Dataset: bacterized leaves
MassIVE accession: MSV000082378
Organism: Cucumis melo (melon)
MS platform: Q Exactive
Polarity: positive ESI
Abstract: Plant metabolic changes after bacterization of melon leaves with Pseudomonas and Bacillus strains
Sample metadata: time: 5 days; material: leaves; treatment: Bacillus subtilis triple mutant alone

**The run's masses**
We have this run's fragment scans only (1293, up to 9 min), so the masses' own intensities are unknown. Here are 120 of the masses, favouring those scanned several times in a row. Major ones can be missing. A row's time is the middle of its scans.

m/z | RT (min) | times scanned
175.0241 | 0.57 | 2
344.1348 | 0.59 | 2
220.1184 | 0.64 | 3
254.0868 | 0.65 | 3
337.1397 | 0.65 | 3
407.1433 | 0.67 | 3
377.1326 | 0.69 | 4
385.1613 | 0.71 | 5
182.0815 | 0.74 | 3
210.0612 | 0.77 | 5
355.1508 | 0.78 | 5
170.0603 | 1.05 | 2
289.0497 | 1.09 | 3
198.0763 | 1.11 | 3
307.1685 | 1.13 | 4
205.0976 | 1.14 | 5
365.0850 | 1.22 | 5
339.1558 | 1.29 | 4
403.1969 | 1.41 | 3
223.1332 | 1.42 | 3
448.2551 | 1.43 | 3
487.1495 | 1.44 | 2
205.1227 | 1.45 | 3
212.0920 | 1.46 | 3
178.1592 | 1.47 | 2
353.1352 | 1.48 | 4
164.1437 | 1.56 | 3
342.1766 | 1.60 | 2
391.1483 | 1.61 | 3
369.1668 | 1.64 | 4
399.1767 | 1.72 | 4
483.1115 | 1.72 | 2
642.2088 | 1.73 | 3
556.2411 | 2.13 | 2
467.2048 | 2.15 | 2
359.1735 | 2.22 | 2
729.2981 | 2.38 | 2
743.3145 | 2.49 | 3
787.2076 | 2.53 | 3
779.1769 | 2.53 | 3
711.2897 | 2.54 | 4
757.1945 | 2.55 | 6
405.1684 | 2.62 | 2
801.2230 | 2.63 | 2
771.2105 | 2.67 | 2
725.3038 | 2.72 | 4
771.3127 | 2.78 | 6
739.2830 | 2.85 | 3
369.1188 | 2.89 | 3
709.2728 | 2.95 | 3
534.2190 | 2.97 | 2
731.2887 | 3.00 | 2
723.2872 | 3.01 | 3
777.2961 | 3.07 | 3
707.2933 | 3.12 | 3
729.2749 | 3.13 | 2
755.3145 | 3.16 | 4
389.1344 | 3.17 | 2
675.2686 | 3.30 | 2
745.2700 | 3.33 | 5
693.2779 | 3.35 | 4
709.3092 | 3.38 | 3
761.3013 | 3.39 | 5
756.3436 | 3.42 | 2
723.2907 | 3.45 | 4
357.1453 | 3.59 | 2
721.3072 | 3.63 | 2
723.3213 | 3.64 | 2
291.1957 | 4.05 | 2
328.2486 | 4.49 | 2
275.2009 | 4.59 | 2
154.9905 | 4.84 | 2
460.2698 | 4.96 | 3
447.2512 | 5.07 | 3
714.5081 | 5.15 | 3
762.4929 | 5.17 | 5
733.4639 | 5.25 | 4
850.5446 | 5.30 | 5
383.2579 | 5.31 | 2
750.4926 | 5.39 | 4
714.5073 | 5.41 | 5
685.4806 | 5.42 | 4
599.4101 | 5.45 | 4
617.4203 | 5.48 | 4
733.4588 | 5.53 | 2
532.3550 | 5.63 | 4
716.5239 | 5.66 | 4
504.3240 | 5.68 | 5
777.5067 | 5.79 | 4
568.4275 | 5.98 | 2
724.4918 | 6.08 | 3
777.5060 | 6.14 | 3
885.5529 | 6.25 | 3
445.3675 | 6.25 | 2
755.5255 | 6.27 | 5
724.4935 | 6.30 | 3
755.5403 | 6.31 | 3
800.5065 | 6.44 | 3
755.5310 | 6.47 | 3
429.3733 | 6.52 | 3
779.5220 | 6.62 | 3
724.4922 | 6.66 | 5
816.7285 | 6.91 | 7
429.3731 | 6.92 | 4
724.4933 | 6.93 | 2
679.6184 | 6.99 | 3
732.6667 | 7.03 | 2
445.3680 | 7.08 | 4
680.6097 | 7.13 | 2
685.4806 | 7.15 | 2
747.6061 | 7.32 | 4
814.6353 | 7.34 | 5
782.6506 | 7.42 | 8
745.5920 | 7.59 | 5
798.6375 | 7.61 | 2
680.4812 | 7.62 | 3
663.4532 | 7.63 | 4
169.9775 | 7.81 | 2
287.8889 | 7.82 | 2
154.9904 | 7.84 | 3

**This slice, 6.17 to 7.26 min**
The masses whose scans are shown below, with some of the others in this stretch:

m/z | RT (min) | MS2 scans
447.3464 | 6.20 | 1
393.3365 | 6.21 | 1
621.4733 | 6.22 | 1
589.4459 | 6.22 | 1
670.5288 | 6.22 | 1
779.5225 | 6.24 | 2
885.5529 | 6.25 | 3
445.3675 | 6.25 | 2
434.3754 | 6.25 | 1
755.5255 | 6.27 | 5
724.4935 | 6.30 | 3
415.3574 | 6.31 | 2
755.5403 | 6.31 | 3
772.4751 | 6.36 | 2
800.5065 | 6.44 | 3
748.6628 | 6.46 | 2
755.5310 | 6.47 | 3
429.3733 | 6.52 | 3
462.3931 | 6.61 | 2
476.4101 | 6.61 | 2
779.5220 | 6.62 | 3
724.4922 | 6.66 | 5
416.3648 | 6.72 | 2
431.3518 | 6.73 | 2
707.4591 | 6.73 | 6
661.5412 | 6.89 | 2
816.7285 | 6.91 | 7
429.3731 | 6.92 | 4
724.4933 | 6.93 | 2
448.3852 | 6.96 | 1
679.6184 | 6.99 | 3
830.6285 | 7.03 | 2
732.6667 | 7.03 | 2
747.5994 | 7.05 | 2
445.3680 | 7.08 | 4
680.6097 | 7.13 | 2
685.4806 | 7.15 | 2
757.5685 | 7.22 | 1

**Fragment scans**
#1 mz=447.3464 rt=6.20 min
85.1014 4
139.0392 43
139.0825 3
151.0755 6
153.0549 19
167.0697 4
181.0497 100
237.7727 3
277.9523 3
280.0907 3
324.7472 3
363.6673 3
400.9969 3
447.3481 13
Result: Formula candidates: C28H47O4+ 0.33. Low-mass fragments fit 153.0549 C8H9O3+, 139.0392 C7H7O3+.

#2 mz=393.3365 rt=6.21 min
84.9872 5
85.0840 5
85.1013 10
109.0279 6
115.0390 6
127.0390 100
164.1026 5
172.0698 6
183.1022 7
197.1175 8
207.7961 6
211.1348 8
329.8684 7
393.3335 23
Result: Best ion formula, uncertain: C25H45O3+. Confidence 0.74.
Chance of each structure for C25H44O3 [M+H]+: 3-(9-ethylheptadecan-9-yloxy)benzene-1,2-diol, CCCCCCCCC(CC)(CCCCCCCC)Oc1cccc(O)c1O, p=8%; 3-(8-butylpentadecan-8-yloxy)benzene-1,2-diol, CCCCCCCC(CCCC)(CCCCCCC)Oc1cccc(O)c1O, p=5%; 3-nonadecan-10-yloxybenzene-1,2-diol, CCCCCCCCCC(CCCCCCCCC)Oc1cccc(O)c1O, p=5%; 3-(6-pentyltetradecan-6-yloxy)benzene-1,2-diol, CCCCCCCCC(CCCCC)(CCCCC)Oc1cccc(O)c1O, p=5%; 3-(7-hexyltridecan-7-yloxy)benzene-1,2-diol, CCCCCCC(CCCCCC)(CCCCCC)Oc1cccc(O)c1O, p=5%; other, p=72%
Peaks: 85.1013 C6H13+; 109.0279 C6H5O2+; 115.0390 C5H7O3+; 127.0390 C6H7O3+; 183.1022 C10H15O3+; 197.1175 C11H17O3+; 393.3335 C25H45O3+ (precursor)

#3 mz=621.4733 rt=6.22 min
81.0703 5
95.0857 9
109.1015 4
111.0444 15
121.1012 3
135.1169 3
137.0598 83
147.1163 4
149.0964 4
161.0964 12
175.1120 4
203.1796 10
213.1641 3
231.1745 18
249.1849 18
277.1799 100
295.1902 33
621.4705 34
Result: Best ion formula, uncertain: C37H65O7+. Confidence 0.64.
Peaks: 81.0703 C6H9+; 95.0857 C7H11+; 111.0444 C6H7O2+; 137.0598 C8H9O2+; 149.0964 C10H13O+; 161.0964 C11H13O+; 203.1796 C15H23+; 231.1745 C16H23O+; 249.1849 C16H25O2+; 277.1799 C17H25O3+; 295.1902 C17H27O4+; 621.4705 C37H65O7+ (precursor)

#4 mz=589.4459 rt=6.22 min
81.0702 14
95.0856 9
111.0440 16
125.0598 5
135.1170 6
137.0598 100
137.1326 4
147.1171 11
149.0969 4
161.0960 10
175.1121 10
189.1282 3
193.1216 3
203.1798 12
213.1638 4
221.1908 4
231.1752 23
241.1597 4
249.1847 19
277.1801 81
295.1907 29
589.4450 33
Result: Formula candidates: C36H61O6+ 0.59. If C36H61O6+: fragments: 295.1907 C17H27O4+, 277.1801 C17H25O3+, 249.1847 C16H25O2+, 231.1752 C16H23O+, 213.1638 C16H21+, 203.1798 C15H23+, 175.1121 C12H15O+, 161.0960 C11H13O+, 149.0969 C10H13O+, 147.1171 C11H15+, 137.0598 C8H9O2+, 135.1170 C10H15+, 125.0598 C7H9O2+, 111.0440 C6H7O2+, 95.0856 C7H11+, 81.0702 C6H9+.

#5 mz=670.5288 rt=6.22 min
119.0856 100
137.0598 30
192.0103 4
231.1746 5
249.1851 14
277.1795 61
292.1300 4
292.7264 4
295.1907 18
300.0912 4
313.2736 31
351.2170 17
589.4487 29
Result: Formula candidates: C37H73N3O5P+ 0.09. Low-mass fragments fit 119.0856 C9H11+.

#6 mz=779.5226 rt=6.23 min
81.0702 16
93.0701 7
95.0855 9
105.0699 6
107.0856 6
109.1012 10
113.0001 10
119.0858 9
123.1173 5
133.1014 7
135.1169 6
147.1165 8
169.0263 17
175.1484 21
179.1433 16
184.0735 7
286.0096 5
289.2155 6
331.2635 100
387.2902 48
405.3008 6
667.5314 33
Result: Low-mass fragments fit 147.1165 C11H15+, 135.1169 C10H15+, 133.1014 C10H13+, 123.1173 C9H15+, 119.0858 C9H11+, 109.1012 C8H13+, 107.0856 C8H11+, 105.0699 C8H9+, 95.0855 C7H11+, 93.0701 C7H9+, 81.0702 C6H9+.

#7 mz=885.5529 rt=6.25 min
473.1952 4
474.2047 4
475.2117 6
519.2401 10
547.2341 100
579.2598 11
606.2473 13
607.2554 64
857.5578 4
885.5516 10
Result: Tentatively Pheophytin-b, C=Cc1c(C)c2cc3nc(c4c5[nH]c(cc6nc(cc1[nH]2)C(C=O)=C6CC)c(C)c5C(=O)C4C(=O)OC)C(CCC(=O)OCC=C(C)CCCC(C)CCCC(C)CCCC(C)C)C3C or a related isomer (C55H72N4O6, [M+H]+). Confidence 0.66. Class: Tetrapyrroles and derivatives.
Peaks: 519.2401 C32H31N4O3+; 547.2341 C33H31N4O4+; 579.2598 C34H35N4O5+; 606.2473 C35H34N4O6+•; 607.2554 C35H35N4O6+; 857.5578 C54H73N4O5+ (CO lost); 885.5516 C55H73N4O6+ (precursor)

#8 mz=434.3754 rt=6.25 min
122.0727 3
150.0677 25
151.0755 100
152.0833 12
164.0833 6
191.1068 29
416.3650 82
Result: Formula candidates: C26H48N3O2+ 0.83. Top candidate: [M+H]+ of C26H47N3O2. If C26H48N3O2+: fragments: 416.3650 C26H46N3O+, 191.1068 C12H15O2+, 151.0755 C9H11O2+. Neutral losses: H2O to 416.3650.

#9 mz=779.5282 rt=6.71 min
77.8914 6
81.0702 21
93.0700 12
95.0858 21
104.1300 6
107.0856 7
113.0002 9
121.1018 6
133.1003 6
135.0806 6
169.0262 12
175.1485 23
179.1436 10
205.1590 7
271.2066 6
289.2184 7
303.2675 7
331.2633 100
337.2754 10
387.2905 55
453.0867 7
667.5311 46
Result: Low-mass fragments fit 135.0806 C9H11O+, 121.1018 C9H13+, 107.0856 C8H11+, 95.0858 C7H11+, 93.0700 C7H9+, 81.0702 C6H9+.

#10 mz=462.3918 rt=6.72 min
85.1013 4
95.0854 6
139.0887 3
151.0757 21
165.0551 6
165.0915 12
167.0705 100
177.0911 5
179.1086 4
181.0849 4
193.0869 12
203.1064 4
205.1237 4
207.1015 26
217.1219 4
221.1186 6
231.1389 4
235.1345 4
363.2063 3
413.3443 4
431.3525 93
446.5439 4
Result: Low-mass fragments fit 165.0915 C10H13O2+, 151.0757 C9H11O2+, 95.0854 C7H11+.

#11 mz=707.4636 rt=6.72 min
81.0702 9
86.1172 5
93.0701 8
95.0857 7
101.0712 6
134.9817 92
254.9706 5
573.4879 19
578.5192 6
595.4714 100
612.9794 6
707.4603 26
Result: C38H69NaO8P+; most likely C38H69O8P as [M+Na]+. No structure assigned. Confidence 0.93. Class: Glycerophospholipids.
Peaks: 81.0702 C6H9+; 93.0701 C7H9+; 95.0857 C7H11+; 134.9817 CH5NaO4P+; 707.4603 C38H69NaO8P+ (precursor)

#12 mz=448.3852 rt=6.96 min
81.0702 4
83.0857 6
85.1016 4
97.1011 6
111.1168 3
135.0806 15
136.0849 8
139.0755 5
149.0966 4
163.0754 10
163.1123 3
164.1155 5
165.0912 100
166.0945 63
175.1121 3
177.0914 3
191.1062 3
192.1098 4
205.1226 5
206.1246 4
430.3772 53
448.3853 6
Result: Low-mass fragments fit 135.0806 C9H11O+, 97.1011 C7H13+, 83.0857 C6H11+.

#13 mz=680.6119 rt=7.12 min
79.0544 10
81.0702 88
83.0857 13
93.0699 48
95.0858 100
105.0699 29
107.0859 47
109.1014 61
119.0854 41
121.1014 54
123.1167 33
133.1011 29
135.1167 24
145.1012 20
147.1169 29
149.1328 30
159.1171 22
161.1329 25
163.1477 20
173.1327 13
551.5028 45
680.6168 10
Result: Formula candidates: C42H83NO3P+ 0.13; C49H78N+ 0.10. Low-mass fragments fit 173.1327 C13H17+, 163.1477 C12H19+, 161.1329 C12H17+, 159.1171 C12H15+, 149.1328 C11H17+, 147.1169 C11H15+, 145.1012 C11H13+, 135.1167 C10H15+, 133.1011 C10H13+, 123.1167 C9H15+, 121.1014 C9H13+, 119.0854 C9H11+, 109.1014 C8H13+, 107.0859 C8H11+, 105.0699 C8H9+, 95.0858 C7H11+, 93.0699 C7H9+, 83.0857 C6H11+, 81.0702 C6H9+, 79.0544 C6H7+.

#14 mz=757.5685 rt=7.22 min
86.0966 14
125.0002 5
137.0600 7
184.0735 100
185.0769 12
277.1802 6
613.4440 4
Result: Low-mass fragments fit 137.0600 C8H9O2+, 86.0966 C5H12N+.

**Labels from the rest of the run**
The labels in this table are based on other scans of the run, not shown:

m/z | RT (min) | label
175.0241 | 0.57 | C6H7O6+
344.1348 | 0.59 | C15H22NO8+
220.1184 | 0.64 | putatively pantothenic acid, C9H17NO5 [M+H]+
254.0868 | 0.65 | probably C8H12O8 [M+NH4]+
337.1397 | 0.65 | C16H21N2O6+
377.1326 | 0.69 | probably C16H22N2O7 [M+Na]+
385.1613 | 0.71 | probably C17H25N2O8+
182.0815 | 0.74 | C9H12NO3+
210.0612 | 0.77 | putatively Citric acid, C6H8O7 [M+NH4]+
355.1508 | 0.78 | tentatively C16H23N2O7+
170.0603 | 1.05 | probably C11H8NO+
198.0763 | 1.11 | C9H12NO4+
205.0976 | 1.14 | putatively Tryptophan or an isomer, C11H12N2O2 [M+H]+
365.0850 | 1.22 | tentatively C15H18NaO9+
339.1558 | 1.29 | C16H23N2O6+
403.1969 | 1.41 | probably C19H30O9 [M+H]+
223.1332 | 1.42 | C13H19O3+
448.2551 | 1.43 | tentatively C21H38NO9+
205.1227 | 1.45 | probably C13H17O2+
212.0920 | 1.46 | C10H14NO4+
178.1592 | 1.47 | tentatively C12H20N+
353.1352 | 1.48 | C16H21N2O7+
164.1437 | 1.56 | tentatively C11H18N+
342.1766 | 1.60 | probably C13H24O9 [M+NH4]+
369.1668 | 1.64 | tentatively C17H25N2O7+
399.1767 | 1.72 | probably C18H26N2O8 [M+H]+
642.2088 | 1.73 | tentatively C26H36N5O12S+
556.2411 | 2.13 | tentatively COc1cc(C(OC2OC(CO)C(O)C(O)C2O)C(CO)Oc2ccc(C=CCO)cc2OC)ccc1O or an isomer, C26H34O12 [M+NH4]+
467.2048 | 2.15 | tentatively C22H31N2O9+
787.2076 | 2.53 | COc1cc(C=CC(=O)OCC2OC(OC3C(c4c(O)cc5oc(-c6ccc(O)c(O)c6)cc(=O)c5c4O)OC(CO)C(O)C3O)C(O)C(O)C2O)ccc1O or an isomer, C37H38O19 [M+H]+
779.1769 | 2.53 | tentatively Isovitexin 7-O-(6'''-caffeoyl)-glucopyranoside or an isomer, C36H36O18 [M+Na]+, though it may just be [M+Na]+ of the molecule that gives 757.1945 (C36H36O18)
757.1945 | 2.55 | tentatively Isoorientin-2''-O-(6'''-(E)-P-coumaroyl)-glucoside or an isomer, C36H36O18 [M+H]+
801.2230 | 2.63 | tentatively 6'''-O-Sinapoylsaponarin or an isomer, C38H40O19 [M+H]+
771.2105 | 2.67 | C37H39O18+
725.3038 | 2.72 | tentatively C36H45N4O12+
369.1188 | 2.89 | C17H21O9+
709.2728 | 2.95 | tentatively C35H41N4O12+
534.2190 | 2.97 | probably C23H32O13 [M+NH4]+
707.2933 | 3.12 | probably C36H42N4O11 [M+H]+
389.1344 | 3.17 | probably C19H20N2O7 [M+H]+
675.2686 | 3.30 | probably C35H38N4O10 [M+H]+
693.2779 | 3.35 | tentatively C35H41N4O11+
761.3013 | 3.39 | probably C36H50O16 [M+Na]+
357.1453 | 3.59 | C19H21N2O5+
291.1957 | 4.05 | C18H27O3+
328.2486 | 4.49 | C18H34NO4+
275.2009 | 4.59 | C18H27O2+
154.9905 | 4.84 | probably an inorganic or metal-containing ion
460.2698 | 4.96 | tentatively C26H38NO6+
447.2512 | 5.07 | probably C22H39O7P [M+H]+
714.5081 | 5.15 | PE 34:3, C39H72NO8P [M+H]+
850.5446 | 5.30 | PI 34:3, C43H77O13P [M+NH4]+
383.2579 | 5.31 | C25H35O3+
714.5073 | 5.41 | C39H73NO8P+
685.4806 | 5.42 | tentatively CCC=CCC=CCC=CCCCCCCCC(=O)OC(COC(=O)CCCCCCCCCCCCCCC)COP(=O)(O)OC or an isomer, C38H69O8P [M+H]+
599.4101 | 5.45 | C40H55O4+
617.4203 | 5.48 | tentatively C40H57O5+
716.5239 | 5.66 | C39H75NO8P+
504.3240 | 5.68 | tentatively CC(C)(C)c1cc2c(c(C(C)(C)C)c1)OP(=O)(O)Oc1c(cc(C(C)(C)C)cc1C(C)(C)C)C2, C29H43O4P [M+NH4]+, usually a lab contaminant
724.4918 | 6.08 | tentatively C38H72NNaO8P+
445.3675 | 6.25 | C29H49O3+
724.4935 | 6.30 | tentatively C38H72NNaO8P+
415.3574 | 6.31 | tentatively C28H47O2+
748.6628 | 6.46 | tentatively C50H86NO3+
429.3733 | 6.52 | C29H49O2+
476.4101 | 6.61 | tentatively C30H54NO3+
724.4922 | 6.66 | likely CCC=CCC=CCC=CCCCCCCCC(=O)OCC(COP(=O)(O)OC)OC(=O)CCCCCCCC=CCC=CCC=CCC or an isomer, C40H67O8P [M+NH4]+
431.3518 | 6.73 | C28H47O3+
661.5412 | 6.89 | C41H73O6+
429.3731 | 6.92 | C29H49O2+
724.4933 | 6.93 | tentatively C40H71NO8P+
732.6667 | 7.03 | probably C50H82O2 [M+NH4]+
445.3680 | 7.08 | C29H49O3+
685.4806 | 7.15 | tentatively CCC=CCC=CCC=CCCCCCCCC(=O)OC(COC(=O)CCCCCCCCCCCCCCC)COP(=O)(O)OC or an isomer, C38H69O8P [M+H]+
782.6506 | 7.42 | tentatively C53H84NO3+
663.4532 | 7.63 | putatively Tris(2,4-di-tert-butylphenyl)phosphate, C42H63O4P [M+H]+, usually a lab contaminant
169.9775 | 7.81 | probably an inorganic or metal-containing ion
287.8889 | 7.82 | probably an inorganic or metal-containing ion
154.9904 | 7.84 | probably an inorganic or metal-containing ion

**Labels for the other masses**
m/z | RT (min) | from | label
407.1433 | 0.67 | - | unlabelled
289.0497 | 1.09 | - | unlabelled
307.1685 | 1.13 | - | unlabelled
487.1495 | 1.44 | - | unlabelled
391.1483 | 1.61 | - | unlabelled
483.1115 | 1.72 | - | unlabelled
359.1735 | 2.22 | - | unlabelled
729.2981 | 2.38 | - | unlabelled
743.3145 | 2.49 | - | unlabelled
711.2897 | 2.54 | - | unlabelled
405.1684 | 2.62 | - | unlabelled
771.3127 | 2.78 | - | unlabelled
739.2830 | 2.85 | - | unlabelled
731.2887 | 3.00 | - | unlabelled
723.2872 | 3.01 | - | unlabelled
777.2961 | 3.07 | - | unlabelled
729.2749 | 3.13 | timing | probably [M+Na]+ of the molecule that gives 707.2933 (C36H42N4O11)
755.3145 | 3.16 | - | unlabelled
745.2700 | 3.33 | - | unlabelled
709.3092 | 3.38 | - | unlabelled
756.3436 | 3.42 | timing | probably [M+NH4]+ of the molecule that gives 761.3013 (C36H50O16)
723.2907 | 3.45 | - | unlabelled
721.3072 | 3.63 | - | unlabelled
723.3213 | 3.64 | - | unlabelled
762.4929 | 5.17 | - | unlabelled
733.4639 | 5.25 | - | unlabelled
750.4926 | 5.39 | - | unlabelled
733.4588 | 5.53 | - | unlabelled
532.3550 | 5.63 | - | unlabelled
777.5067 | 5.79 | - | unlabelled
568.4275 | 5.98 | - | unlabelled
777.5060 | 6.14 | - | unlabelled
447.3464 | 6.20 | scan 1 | unlabelled
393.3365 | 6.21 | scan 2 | tentatively C25H45O3+
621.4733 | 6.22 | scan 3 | tentatively C37H65O7+
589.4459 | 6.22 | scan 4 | unlabelled
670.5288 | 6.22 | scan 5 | unlabelled
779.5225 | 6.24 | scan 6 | unlabelled
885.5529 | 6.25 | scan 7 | tentatively Pheophytin-b or an isomer, C55H72N4O6 [M+H]+
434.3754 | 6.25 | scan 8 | unlabelled
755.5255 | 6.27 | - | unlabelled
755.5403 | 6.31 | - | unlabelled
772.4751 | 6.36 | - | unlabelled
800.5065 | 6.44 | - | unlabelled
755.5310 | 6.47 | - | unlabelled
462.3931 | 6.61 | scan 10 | unlabelled
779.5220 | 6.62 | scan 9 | unlabelled
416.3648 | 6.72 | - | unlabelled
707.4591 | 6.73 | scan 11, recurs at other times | probably C38H69O8P [M+Na]+ (perhaps background, or a peak's tail)
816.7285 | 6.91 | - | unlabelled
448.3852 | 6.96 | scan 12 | unlabelled
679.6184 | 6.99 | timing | probably [M+H-2H2O]+ of the molecule that gives 732.6667 (C50H82O2)
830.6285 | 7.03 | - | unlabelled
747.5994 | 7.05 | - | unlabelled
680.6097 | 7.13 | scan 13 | unlabelled
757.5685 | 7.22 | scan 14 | unlabelled
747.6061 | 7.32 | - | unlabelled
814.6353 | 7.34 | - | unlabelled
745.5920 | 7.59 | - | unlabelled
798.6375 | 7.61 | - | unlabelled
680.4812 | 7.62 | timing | probably [M+NH4]+ of the molecule that gives 663.4532 (putatively Tris(2,4-di-tert-butylphenyl)phosphate), usually a lab contaminant

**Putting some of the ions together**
- At 3.12 min, 2 masses probably come from one molecule, C36H42N4O11: 707.2933 [M+H]+ and 729.2749 [M+Na]+.
- At 3.39 min, 2 masses probably come from one molecule, C36H50O16: 761.3013 [M+Na]+ and 756.3436 [M+NH4]+.
- At 7.03 min, 2 masses probably come from one molecule, C50H82O2: 732.6667 [M+NH4]+ and 679.6184 [M+H-2H2O]+.
- At 7.63 min, 2 masses probably come from one molecule, putatively Tris(2,4-di-tert-butylphenyl)phosphate (C42H63O4P), usually a lab contaminant: 663.4532 [M+H]+ and 680.4812 [M+NH4]+.